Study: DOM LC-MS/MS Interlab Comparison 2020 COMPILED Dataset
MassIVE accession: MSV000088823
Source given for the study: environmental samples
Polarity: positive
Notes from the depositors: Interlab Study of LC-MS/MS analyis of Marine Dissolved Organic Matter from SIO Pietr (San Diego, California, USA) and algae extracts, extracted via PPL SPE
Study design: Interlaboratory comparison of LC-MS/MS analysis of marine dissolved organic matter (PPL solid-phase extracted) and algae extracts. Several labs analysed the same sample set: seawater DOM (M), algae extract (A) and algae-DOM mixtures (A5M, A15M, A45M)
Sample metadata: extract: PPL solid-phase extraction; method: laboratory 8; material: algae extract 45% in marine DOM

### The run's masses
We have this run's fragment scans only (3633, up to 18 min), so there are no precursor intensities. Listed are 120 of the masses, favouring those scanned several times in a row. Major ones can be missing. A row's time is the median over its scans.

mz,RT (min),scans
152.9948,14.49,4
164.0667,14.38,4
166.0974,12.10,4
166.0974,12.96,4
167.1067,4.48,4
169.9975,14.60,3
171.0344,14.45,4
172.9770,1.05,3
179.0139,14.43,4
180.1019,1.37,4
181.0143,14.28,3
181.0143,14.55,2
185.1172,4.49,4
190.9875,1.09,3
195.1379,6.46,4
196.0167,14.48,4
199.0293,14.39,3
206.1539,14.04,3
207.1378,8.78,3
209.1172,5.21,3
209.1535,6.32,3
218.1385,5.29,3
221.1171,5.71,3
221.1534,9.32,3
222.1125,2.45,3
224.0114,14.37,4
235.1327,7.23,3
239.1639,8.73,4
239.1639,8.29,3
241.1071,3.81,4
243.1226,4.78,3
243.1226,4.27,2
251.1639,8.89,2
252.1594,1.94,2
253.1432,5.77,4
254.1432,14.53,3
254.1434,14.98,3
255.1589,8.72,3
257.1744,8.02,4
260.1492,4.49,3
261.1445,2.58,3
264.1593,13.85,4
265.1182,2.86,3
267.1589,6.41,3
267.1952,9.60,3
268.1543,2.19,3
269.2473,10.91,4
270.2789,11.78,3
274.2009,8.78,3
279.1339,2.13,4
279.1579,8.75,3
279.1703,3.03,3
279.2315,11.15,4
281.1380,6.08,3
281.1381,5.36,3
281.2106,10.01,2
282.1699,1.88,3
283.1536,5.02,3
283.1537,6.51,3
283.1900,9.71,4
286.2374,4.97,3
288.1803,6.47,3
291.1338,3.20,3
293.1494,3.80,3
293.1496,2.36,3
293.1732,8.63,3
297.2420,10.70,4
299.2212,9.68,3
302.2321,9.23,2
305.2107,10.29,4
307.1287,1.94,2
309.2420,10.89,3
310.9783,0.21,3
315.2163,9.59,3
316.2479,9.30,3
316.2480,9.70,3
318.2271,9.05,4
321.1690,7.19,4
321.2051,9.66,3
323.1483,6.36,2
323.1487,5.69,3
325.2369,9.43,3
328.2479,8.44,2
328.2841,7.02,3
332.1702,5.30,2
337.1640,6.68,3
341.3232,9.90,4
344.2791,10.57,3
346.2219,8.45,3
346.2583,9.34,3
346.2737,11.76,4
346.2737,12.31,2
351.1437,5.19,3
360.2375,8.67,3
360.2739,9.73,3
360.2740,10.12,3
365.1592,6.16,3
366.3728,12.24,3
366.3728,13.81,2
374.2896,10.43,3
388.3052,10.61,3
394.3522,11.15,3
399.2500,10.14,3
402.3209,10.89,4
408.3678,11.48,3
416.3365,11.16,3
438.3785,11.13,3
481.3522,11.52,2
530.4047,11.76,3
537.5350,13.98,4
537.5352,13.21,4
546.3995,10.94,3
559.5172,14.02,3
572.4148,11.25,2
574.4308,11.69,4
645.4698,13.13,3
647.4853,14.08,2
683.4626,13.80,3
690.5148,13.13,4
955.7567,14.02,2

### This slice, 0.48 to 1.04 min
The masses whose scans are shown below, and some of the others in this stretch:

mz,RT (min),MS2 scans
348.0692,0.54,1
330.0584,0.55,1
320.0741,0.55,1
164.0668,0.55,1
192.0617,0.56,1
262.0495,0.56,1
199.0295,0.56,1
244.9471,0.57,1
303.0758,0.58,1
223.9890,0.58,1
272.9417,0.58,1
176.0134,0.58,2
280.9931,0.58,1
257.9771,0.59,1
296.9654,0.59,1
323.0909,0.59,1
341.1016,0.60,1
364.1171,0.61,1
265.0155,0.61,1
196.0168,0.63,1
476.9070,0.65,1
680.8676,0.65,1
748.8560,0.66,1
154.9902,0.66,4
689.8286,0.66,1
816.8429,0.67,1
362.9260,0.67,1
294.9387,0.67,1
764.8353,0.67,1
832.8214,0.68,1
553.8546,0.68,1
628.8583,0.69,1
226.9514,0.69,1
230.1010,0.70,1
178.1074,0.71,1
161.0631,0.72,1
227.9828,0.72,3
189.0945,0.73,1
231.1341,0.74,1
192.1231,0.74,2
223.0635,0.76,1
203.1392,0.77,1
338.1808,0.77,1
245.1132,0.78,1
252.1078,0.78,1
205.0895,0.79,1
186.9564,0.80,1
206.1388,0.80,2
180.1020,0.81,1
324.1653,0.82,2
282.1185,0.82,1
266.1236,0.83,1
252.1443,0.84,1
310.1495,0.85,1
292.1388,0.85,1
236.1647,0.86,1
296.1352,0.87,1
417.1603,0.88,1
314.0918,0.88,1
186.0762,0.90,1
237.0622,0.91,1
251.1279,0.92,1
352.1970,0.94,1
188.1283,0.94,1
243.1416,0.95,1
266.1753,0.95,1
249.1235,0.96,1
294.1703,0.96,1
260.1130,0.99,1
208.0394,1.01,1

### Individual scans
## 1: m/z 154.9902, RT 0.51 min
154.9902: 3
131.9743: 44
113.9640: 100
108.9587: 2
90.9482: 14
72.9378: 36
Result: Likely inorganic or metal-containing ion. (p = 0.80)

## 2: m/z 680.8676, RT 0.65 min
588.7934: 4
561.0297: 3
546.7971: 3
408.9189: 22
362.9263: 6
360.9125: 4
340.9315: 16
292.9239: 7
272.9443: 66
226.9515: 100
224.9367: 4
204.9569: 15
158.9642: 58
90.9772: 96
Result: Likely inorganic or metal-containing ion. (p = 0.80)

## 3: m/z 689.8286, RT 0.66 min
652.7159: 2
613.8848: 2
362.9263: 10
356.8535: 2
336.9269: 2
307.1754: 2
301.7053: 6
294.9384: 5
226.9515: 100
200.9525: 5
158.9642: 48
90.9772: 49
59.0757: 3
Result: Likely inorganic or metal-containing ion. (p = 0.80)

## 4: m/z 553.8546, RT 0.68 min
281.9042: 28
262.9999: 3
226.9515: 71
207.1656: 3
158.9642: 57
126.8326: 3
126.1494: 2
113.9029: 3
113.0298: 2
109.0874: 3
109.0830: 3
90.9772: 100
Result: Likely inorganic or metal-containing ion. (p = 0.80)

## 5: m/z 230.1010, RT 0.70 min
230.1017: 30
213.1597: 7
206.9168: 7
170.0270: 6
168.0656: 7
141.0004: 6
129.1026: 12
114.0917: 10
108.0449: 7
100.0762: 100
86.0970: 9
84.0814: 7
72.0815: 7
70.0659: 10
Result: Fragments with one fitting formula: 114.0917 C6H12NO+, 108.0449 C6H6NO+, 100.0762 C5H10NO+, 86.0970 C5H12N+, 84.0814 C5H10N+, 72.0815 C4H10N+, 70.0659 C4H8N+.

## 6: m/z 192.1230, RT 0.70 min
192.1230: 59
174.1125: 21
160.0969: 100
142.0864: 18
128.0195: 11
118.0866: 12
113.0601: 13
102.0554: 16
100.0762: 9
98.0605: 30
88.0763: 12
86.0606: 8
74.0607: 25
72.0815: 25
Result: C8H18NO4+; most likely C8H17NO4 as [M+H]+. No structure assigned. (p = 0.91).
Peak assignments:
192.1230 C8H18NO4+ precursor
174.1125 C8H16NO3+ (H2O lost)
160.0969 C7H14NO3+ (CH4O lost)
142.0864 C7H12NO2+
118.0866 C5H12NO2+ (C3H6O2 lost)
113.0601 C6H9O2+
102.0554 C4H8NO2+ (C4H10O2 lost)
100.0762 C5H10NO+ (C3H8O3 lost)
98.0605 C5H8NO+
88.0763 C4H10NO+ (C4H8O3 lost)
86.0606 C4H8NO+ (C4H10O3 lost)
74.0607 C3H8NO+ (C5H10O3 lost)
72.0815 C4H10N+ (C4H8O4 lost)

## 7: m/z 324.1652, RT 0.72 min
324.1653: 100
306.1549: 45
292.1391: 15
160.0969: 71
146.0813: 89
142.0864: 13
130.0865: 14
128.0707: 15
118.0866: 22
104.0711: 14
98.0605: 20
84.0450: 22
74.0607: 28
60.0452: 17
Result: Composition C13H26NO8+; not identified further. (p = 0.98).
Peak assignments:
324.1653 C13H26NO8+ precursor
306.1549 C13H24NO7+ (H2O lost)
292.1391 C12H22NO7+ (CH4O lost)
160.0969 C7H14NO3+ (C6H12O5 lost)
146.0813 C6H12NO3+ (C7H14O5 lost)
142.0864 C7H12NO2+ (C6H14O6 lost)
130.0865 C6H12NO2+ (C7H14O6 lost)
128.0707 C6H10NO2+ (C7H16O6 lost)
118.0866 C5H12NO2+
104.0711 C4H10NO2+
98.0605 C5H8NO+
84.0450 C4H6NO+
74.0607 C3H8NO+
60.0452 C2H6NO+

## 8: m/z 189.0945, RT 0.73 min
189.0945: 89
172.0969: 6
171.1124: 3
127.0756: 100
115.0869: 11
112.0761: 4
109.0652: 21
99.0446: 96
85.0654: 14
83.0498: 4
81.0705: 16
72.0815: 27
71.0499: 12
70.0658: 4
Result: Best ion formula, uncertain: C9H17O2S+. (p = 0.75).
Peak assignments:
189.0945 C9H17O2S+ precursor
127.0756 C7H11O2+ (C2H6S lost)
109.0652 C7H9O+
99.0446 C5H7O2+ (C4H10S lost)
85.0654 C5H9O+ (C4H8OS lost)
83.0498 C5H7O+ (C4H10OS lost)
81.0705 C6H9+ (C3H8O2S lost)
71.0499 C4H7O+ (C5H10OS lost)

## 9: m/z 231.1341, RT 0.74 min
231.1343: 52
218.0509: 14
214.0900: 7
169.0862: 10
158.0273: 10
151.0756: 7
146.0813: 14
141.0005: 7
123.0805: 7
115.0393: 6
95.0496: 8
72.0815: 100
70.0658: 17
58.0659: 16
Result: Composition C10H19N2O4+; not identified further. (p = 0.97).
Peak assignments:
231.1343 C10H19N2O4+ precursor
169.0862 C9H13O3+ (CH6N2O lost)
151.0756 C9H11O2+
146.0813 C6H12NO3+ (C4H7NO lost)
123.0805 C8H11O+ (C2H8N2O3 lost)
115.0393 C5H7O3+ (C5H12N2O lost)
95.0496 C6H7O+ (C4H12N2O3 lost)
72.0815 C4H10N+ (C6H9NO4 lost)
70.0658 C4H8N+ (C6H11NO4 lost)
58.0659 C3H8N+ (C7H11NO4 lost)

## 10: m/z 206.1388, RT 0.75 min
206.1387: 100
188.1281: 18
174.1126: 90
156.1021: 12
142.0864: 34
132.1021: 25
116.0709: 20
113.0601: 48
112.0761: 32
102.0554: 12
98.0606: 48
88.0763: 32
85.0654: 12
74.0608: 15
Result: Composition C9H20NO4+; not identified further. (p = 1.00).
Peak assignments:
206.1387 C9H20NO4+ precursor
188.1281 C9H18NO3+ (H2O lost)
174.1126 C8H16NO3+ (CH4O lost)
156.1021 C8H14NO2+
142.0864 C7H12NO2+
132.1021 C6H14NO2+ (C3H6O2 lost)
116.0709 C5H10NO2+ (C4H10O2 lost)
113.0601 C6H9O2+
112.0761 C6H10NO+
102.0554 C4H8NO2+ (C5H12O2 lost)
98.0606 C5H8NO+
88.0763 C4H10NO+ (C5H10O3 lost)
85.0654 C5H9O+ (C4H11NO3 lost)
74.0608 C3H8NO+ (C6H12O3 lost)

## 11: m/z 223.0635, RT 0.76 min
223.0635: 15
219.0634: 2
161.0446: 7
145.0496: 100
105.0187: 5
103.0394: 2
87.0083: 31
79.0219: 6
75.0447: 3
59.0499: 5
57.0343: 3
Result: Fragments with one fitting formula: 87.0083 C3H3O3+, 59.0499 C3H7O+.

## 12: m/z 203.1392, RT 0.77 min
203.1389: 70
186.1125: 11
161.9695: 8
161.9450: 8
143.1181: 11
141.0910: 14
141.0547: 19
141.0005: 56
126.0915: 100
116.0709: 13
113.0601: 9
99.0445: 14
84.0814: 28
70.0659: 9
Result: Composition C9H19N2O3+; not identified further. (p = 0.98).
Peak assignments:
203.1389 C9H19N2O3+ precursor
186.1125 C9H16NO3+ (NH3 lost)
143.1181 C7H15N2O+ (C2H4O2 lost)
141.0910 C8H13O2+ (CH6N2O lost)
126.0915 C7H12NO+ (C2H7NO2 lost)
116.0709 C5H10NO2+ (C4H9NO lost)
113.0601 C6H9O2+ (C3H10N2O lost)
99.0445 C5H7O2+ (C4H12N2O lost)
84.0814 C5H10N+ (C4H9NO3 lost)
70.0659 C4H8N+ (C5H11NO3 lost)

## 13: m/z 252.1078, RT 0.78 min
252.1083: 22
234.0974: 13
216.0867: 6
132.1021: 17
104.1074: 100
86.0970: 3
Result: C9H18NO7+; most likely C9H17NO7 as [M+H]+. No structure assigned. (p = 0.95).
Peak assignments:
252.1083 C9H18NO7+ precursor
234.0974 C9H16NO6+ (H2O lost)
216.0867 C9H14NO5+ (2 H2O lost)
132.1021 C6H14NO2+ (C3H4O5 lost)
104.1074 C5H14NO+ (C4H4O6 lost)

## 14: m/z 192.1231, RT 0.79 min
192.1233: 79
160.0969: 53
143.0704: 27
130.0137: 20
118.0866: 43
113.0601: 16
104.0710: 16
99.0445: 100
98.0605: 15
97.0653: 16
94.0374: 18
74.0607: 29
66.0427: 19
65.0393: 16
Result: Composition C8H18NO4+; not identified further. (p = 1.00).
Peak assignments:
192.1233 C8H18NO4+ precursor
160.0969 C7H14NO3+ (CH4O lost)
143.0704 C7H11O3+
118.0866 C5H12NO2+ (C3H6O2 lost)
113.0601 C6H9O2+
104.0710 C4H10NO2+ (C4H8O2 lost)
99.0445 C5H7O2+
98.0605 C5H8NO+
97.0653 C6H9O+
74.0607 C3H8NO+ (C5H10O3 lost)
65.0393 C5H5+

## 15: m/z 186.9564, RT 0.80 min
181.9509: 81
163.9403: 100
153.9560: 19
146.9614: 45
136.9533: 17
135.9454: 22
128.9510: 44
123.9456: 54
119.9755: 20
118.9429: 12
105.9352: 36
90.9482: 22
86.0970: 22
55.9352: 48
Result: Likely inorganic or metal-containing ion. (p = 0.80)

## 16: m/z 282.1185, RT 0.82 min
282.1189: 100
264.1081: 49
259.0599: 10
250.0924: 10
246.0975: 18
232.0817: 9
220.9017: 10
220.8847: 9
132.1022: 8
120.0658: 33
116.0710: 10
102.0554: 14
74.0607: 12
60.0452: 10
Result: C10H20NO8+; most likely C10H19NO8 as [M+H]+. No structure assigned. (p = 0.94).
Peak assignments:
282.1189 C10H20NO8+ precursor
264.1081 C10H18NO7+ (H2O lost)
250.0924 C9H16NO7+ (CH4O lost)
246.0975 C10H16NO6+ (2 H2O lost)
232.0817 C9H14NO6+
132.1022 C6H14NO2+ (C4H6O6 lost)
120.0658 C4H10NO3+ (C6H10O5 lost)
116.0710 C5H10NO2+ (C5H10O6 lost)
102.0554 C4H8NO2+ (C6H12O6 lost)
74.0607 C3H8NO+
60.0452 C2H6NO+

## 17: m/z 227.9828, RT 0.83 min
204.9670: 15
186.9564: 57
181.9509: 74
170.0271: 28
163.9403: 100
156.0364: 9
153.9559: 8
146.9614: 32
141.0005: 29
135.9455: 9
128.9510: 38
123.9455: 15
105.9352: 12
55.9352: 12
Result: Likely inorganic or metal-containing ion. (p = 0.80)

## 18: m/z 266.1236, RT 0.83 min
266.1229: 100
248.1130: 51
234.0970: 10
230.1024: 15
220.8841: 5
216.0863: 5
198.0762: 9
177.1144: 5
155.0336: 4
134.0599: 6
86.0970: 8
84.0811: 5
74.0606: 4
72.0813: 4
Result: C10H20NO7+; most likely C10H19NO7 as [M+H]+. No structure assigned. (p = 0.79).
Peak assignments:
266.1229 C10H20NO7+ precursor
248.1130 C10H18NO6+ (H2O lost)
234.0970 C9H16NO6+ (CH4O lost)
230.1024 C10H16NO5+ (2 H2O lost)
216.0863 C9H14NO5+
198.0762 C9H12NO4+
155.0336 C7H7O4+
134.0599 C8H8NO+
86.0970 C5H12N+ (C5H8O7 lost)
84.0811 C5H10N+ (C5H10O7 lost)
74.0606 C3H8NO+ (C7H12O6 lost)
72.0813 C4H10N+ (C6H10O7 lost)

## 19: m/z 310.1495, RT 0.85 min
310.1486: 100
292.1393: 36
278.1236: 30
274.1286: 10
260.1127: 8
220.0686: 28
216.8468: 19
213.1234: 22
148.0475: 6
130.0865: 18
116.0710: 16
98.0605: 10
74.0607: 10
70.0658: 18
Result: C12H24NO8+; most likely C12H23NO8 as [M+H]+. No structure assigned. (p = 0.93).
Peak assignments:
310.1486 C12H24NO8+ precursor
292.1393 C12H22NO7+ (H2O lost)
278.1236 C11H20NO7+ (CH4O lost)
274.1286 C12H20NO6+ (2 H2O lost)
260.1127 C11H18NO6+
130.0865 C6H12NO2+ (C6H12O6 lost)
116.0710 C5H10NO2+ (C7H14O6 lost)
98.0605 C5H8NO+
74.0607 C3H8NO+
70.0658 C4H8N+

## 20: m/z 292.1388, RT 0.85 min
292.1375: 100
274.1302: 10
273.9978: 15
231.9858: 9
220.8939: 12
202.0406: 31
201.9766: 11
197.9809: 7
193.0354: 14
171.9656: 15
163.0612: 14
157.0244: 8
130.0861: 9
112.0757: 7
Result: Losses from the precursor: C6H10O5 to 130.0861, C6H12O6 to 112.0757. Fragments with one fitting formula: 112.0757 C6H10NO+.

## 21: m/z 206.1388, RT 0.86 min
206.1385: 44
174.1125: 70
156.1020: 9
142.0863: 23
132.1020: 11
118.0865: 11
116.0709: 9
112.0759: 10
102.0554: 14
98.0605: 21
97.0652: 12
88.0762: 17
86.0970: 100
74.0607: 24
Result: Composition C9H20NO4+; not identified further. (p = 1.00).
Peak assignments:
206.1385 C9H20NO4+ precursor
174.1125 C8H16NO3+ (CH4O lost)
156.1020 C8H14NO2+
142.0863 C7H12NO2+
132.1020 C6H14NO2+ (C3H6O2 lost)
118.0865 C5H12NO2+ (C4H8O2 lost)
116.0709 C5H10NO2+ (C4H10O2 lost)
112.0759 C6H10NO+
102.0554 C4H8NO2+ (C5H12O2 lost)
98.0605 C5H8NO+
97.0652 C6H9O+
88.0762 C4H10NO+ (C5H10O3 lost)
86.0970 C5H12N+ (C4H8O4 lost)
74.0607 C3H8NO+ (C6H12O3 lost)

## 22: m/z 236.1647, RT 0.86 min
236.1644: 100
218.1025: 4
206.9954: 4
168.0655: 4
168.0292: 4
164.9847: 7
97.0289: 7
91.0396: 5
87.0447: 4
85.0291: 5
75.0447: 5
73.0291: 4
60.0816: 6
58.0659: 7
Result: Best ion formula, uncertain: C14H22NO2+. (p = 0.82).
Peak assignments:
236.1644 C14H22NO2+ precursor
97.0289 C5H5O2+ (C9H17N lost)
87.0447 C4H7O2+ (C10H15N lost)
85.0291 C4H5O2+ (C10H17N lost)
75.0447 C3H7O2+ (C11H15N lost)
73.0291 C3H5O2+ (C11H17N lost)
60.0816 C3H10N+ (C11H12O2 lost)
58.0659 C3H8N+ (C11H14O2 lost)

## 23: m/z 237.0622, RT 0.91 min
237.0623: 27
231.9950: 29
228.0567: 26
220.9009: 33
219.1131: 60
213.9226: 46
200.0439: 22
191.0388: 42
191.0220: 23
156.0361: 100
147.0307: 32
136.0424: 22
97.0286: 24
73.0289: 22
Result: Losses from the precursor: C2H6O to 191.0220. Fragments with one fitting formula: 97.0286 C5H5O2+, 73.0289 C3H5O2+.

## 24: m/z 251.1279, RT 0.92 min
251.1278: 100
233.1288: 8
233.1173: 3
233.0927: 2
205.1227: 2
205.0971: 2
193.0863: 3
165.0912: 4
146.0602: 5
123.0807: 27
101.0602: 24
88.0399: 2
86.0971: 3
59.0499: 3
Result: Losses from the precursor: H2O to 233.1173. Fragments with one fitting formula: 123.0807 C8H11O+, 101.0602 C5H9O2+, 88.0399 C3H6NO2+, 86.0971 C5H12N+, 59.0499 C3H7O+.

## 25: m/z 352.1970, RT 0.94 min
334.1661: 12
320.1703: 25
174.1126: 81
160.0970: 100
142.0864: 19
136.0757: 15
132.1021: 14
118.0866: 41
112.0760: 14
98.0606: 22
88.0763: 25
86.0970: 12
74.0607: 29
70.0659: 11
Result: C15H30NO8+; most likely C15H29NO8 as [M+H]+. No structure assigned. (p = 0.96). Class: Organooxygen compounds.
Peak assignments:
320.1703 C14H26NO7+ (CH4O lost)
174.1126 C8H16NO3+ (C7H14O5 lost)
160.0970 C7H14NO3+ (C8H16O5 lost)
142.0864 C7H12NO2+
136.0757 C8H10NO+
132.1021 C6H14NO2+
118.0866 C5H12NO2+
112.0760 C6H10NO+
98.0606 C5H8NO+
88.0763 C4H10NO+
86.0970 C5H12N+
74.0607 C3H8NO+
70.0659 C4H8N+

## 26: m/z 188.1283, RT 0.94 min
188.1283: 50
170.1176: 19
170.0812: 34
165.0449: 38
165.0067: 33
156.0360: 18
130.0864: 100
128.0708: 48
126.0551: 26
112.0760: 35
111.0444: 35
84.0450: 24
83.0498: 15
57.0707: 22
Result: C9H18NO3+; most likely C9H17NO3 as [M+H]+. No structure assigned. (p = 0.77).
Peak assignments:
188.1283 C9H18NO3+ precursor
170.1176 C9H16NO2+ (H2O lost)
130.0864 C6H12NO2+ (C3H6O lost)
128.0708 C6H10NO2+ (C3H8O lost)
126.0551 C6H8NO2+
112.0760 C6H10NO+ (C3H8O2 lost)
111.0444 C6H7O2+
84.0450 C4H6NO+ (C5H12O2 lost)
83.0498 C5H7O+ (C4H11NO2 lost)
57.0707 C4H9+ (C5H9NO3 lost)
Ranked candidates for C9H17NO3 [M+H]+:
0.34 CC(=O)CC(C)NCCCC(=O)O
0.11 CC(=O)CC(C)NC(C)(C)C(=O)O
0.55 not listed

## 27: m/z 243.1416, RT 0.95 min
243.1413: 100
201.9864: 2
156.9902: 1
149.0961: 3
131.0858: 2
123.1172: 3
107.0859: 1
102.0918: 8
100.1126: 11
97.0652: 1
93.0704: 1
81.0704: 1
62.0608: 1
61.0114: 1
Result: Fragments with one fitting formula: 123.1172 C9H15+, 107.0859 C8H11+, 102.0918 C5H12NO+, 97.0652 C6H9O+, 93.0704 C7H9+, 81.0704 C6H9+, 62.0608 C2H8NO+.

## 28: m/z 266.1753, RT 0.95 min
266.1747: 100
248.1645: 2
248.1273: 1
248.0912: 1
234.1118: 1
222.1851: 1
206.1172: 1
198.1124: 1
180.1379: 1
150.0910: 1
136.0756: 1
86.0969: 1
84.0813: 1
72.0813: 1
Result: Composition C15H24NO3+; not identified further. (p = 1.00).
Peak assignments:
266.1747 C15H24NO3+ precursor
248.1645 C15H22NO2+ (H2O lost)
222.1851 C14H24NO+ (CO2 lost)
206.1172 C12H16NO2+ (C3H8O lost)
198.1124 C10H16NO3+ (C5H8 lost)
180.1379 C11H18NO+ (C4H6O2 lost)
150.0910 C9H12NO+ (C6H12O2 lost)
136.0756 C8H10NO+ (C7H14O2 lost)
86.0969 C5H12N+ (C10H12O3 lost)
84.0813 C5H10N+ (C10H14O3 lost)
72.0813 C4H10N+ (C11H14O3 lost)
Ranked candidates for C15H23NO3 [M+H]+:
0.16 Etilefrine pivalate, CCNCC(O)c1cccc(OC(=O)C(C)(C)C)c1
0.84 not listed

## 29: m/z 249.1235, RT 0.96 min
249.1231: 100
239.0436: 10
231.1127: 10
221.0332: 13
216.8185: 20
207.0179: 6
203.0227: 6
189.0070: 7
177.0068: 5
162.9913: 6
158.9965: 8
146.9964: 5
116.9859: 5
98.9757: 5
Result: Best ion formula, uncertain: C13H17N2O3+. The call may need more than this one scan.

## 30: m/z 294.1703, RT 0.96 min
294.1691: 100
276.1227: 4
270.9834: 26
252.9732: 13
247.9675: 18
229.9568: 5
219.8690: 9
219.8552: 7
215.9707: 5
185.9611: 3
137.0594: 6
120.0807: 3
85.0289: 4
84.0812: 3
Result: Fragments with one fitting formula: 120.0807 C8H10N+, 85.0289 C4H5O2+, 84.0812 C5H10N+.

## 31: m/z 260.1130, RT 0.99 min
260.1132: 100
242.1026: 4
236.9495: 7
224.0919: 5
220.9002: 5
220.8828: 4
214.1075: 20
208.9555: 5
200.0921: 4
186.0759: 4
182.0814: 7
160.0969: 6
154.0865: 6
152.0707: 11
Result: C11H18NO6+; most likely C11H17NO6 as [M+H]+. No structure assigned. (p = 0.89). Class: Carboxylic acids and derivatives.
Peak assignments:
260.1132 C11H18NO6+ precursor
242.1026 C11H16NO5+ (H2O lost)
224.0919 C11H14NO4+ (2 H2O lost)
214.1075 C10H16NO4+ (CH2O2 lost)
200.0921 C9H14NO4+ (C2H4O2 lost)
186.0759 C8H12NO4+ (C3H6O2 lost)
182.0814 C9H12NO3+ (C2H6O3 lost)
160.0969 C7H14NO3+ (C4H4O3 lost)
154.0865 C8H12NO2+ (C3H6O4 lost)
152.0707 C8H10NO2+ (C3H8O4 lost)

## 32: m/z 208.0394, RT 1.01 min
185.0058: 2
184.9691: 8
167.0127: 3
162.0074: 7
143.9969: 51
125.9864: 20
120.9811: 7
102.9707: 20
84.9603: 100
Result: Likely calcium adduct ion: CaC7H10N3O2+. (p = 0.80)

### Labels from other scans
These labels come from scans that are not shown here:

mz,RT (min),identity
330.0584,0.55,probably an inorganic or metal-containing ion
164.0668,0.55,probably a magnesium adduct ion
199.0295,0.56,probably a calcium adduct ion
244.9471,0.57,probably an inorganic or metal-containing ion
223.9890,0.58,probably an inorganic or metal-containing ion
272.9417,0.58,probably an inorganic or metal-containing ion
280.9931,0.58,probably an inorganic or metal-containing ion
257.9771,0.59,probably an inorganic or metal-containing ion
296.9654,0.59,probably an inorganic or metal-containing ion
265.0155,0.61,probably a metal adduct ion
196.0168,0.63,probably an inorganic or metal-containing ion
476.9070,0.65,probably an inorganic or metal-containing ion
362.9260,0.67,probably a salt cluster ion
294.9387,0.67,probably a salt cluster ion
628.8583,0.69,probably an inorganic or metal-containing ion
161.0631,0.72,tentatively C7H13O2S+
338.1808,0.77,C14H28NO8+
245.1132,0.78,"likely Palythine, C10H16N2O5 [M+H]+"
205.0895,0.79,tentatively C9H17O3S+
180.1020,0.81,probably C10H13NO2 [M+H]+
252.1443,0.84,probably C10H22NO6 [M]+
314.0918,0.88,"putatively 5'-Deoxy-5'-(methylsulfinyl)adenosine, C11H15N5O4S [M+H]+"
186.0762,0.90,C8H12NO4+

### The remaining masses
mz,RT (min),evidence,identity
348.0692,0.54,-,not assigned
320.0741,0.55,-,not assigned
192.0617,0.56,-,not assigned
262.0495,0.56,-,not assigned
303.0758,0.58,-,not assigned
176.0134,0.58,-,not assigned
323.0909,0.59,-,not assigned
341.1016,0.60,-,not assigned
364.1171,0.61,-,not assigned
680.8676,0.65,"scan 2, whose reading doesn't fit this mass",not assigned
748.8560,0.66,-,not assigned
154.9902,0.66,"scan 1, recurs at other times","probably an inorganic or metal-containing ion (perhaps background, or a peak's tail)"
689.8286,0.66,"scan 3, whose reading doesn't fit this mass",not assigned
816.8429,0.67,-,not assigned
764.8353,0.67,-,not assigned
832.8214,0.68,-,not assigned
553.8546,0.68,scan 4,probably an inorganic or metal-containing ion
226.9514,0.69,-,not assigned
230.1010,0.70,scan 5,not assigned
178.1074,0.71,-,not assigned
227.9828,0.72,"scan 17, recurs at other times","probably an inorganic or metal-containing ion (perhaps background, or a peak's tail)"
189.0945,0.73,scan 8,tentatively C9H17O2S+
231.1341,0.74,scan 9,C10H19N2O4+
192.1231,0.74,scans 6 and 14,probably C8H17NO4 [M+H]+
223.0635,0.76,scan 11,not assigned
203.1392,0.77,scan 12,C9H19N2O3+
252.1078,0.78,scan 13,probably C9H17NO7 [M+H]+
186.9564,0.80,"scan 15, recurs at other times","probably an inorganic or metal-containing ion (perhaps background, or a peak's tail)"
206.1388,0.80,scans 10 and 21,C9H20NO4+
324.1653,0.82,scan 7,C13H26NO8+
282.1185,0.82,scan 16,probably C10H19NO8 [M+H]+
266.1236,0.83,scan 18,probably C10H19NO7 [M+H]+
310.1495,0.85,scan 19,probably C12H23NO8 [M+H]+
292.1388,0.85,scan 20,not assigned
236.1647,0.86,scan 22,tentatively C14H22NO2+
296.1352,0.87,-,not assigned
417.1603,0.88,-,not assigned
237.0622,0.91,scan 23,not assigned
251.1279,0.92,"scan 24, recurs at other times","not assigned (perhaps background, or a peak's tail)"
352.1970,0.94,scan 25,probably C15H29NO8 [M+H]+
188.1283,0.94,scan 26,probably C9H17NO3 [M+H]+
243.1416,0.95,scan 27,not assigned
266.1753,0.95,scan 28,C15H24NO3+
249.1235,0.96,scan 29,tentatively C13H17N2O3+
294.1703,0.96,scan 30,not assigned
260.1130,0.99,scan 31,probably C11H17NO6 [M+H]+
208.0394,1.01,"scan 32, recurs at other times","probably a calcium adduct ion (perhaps background, or a peak's tail)"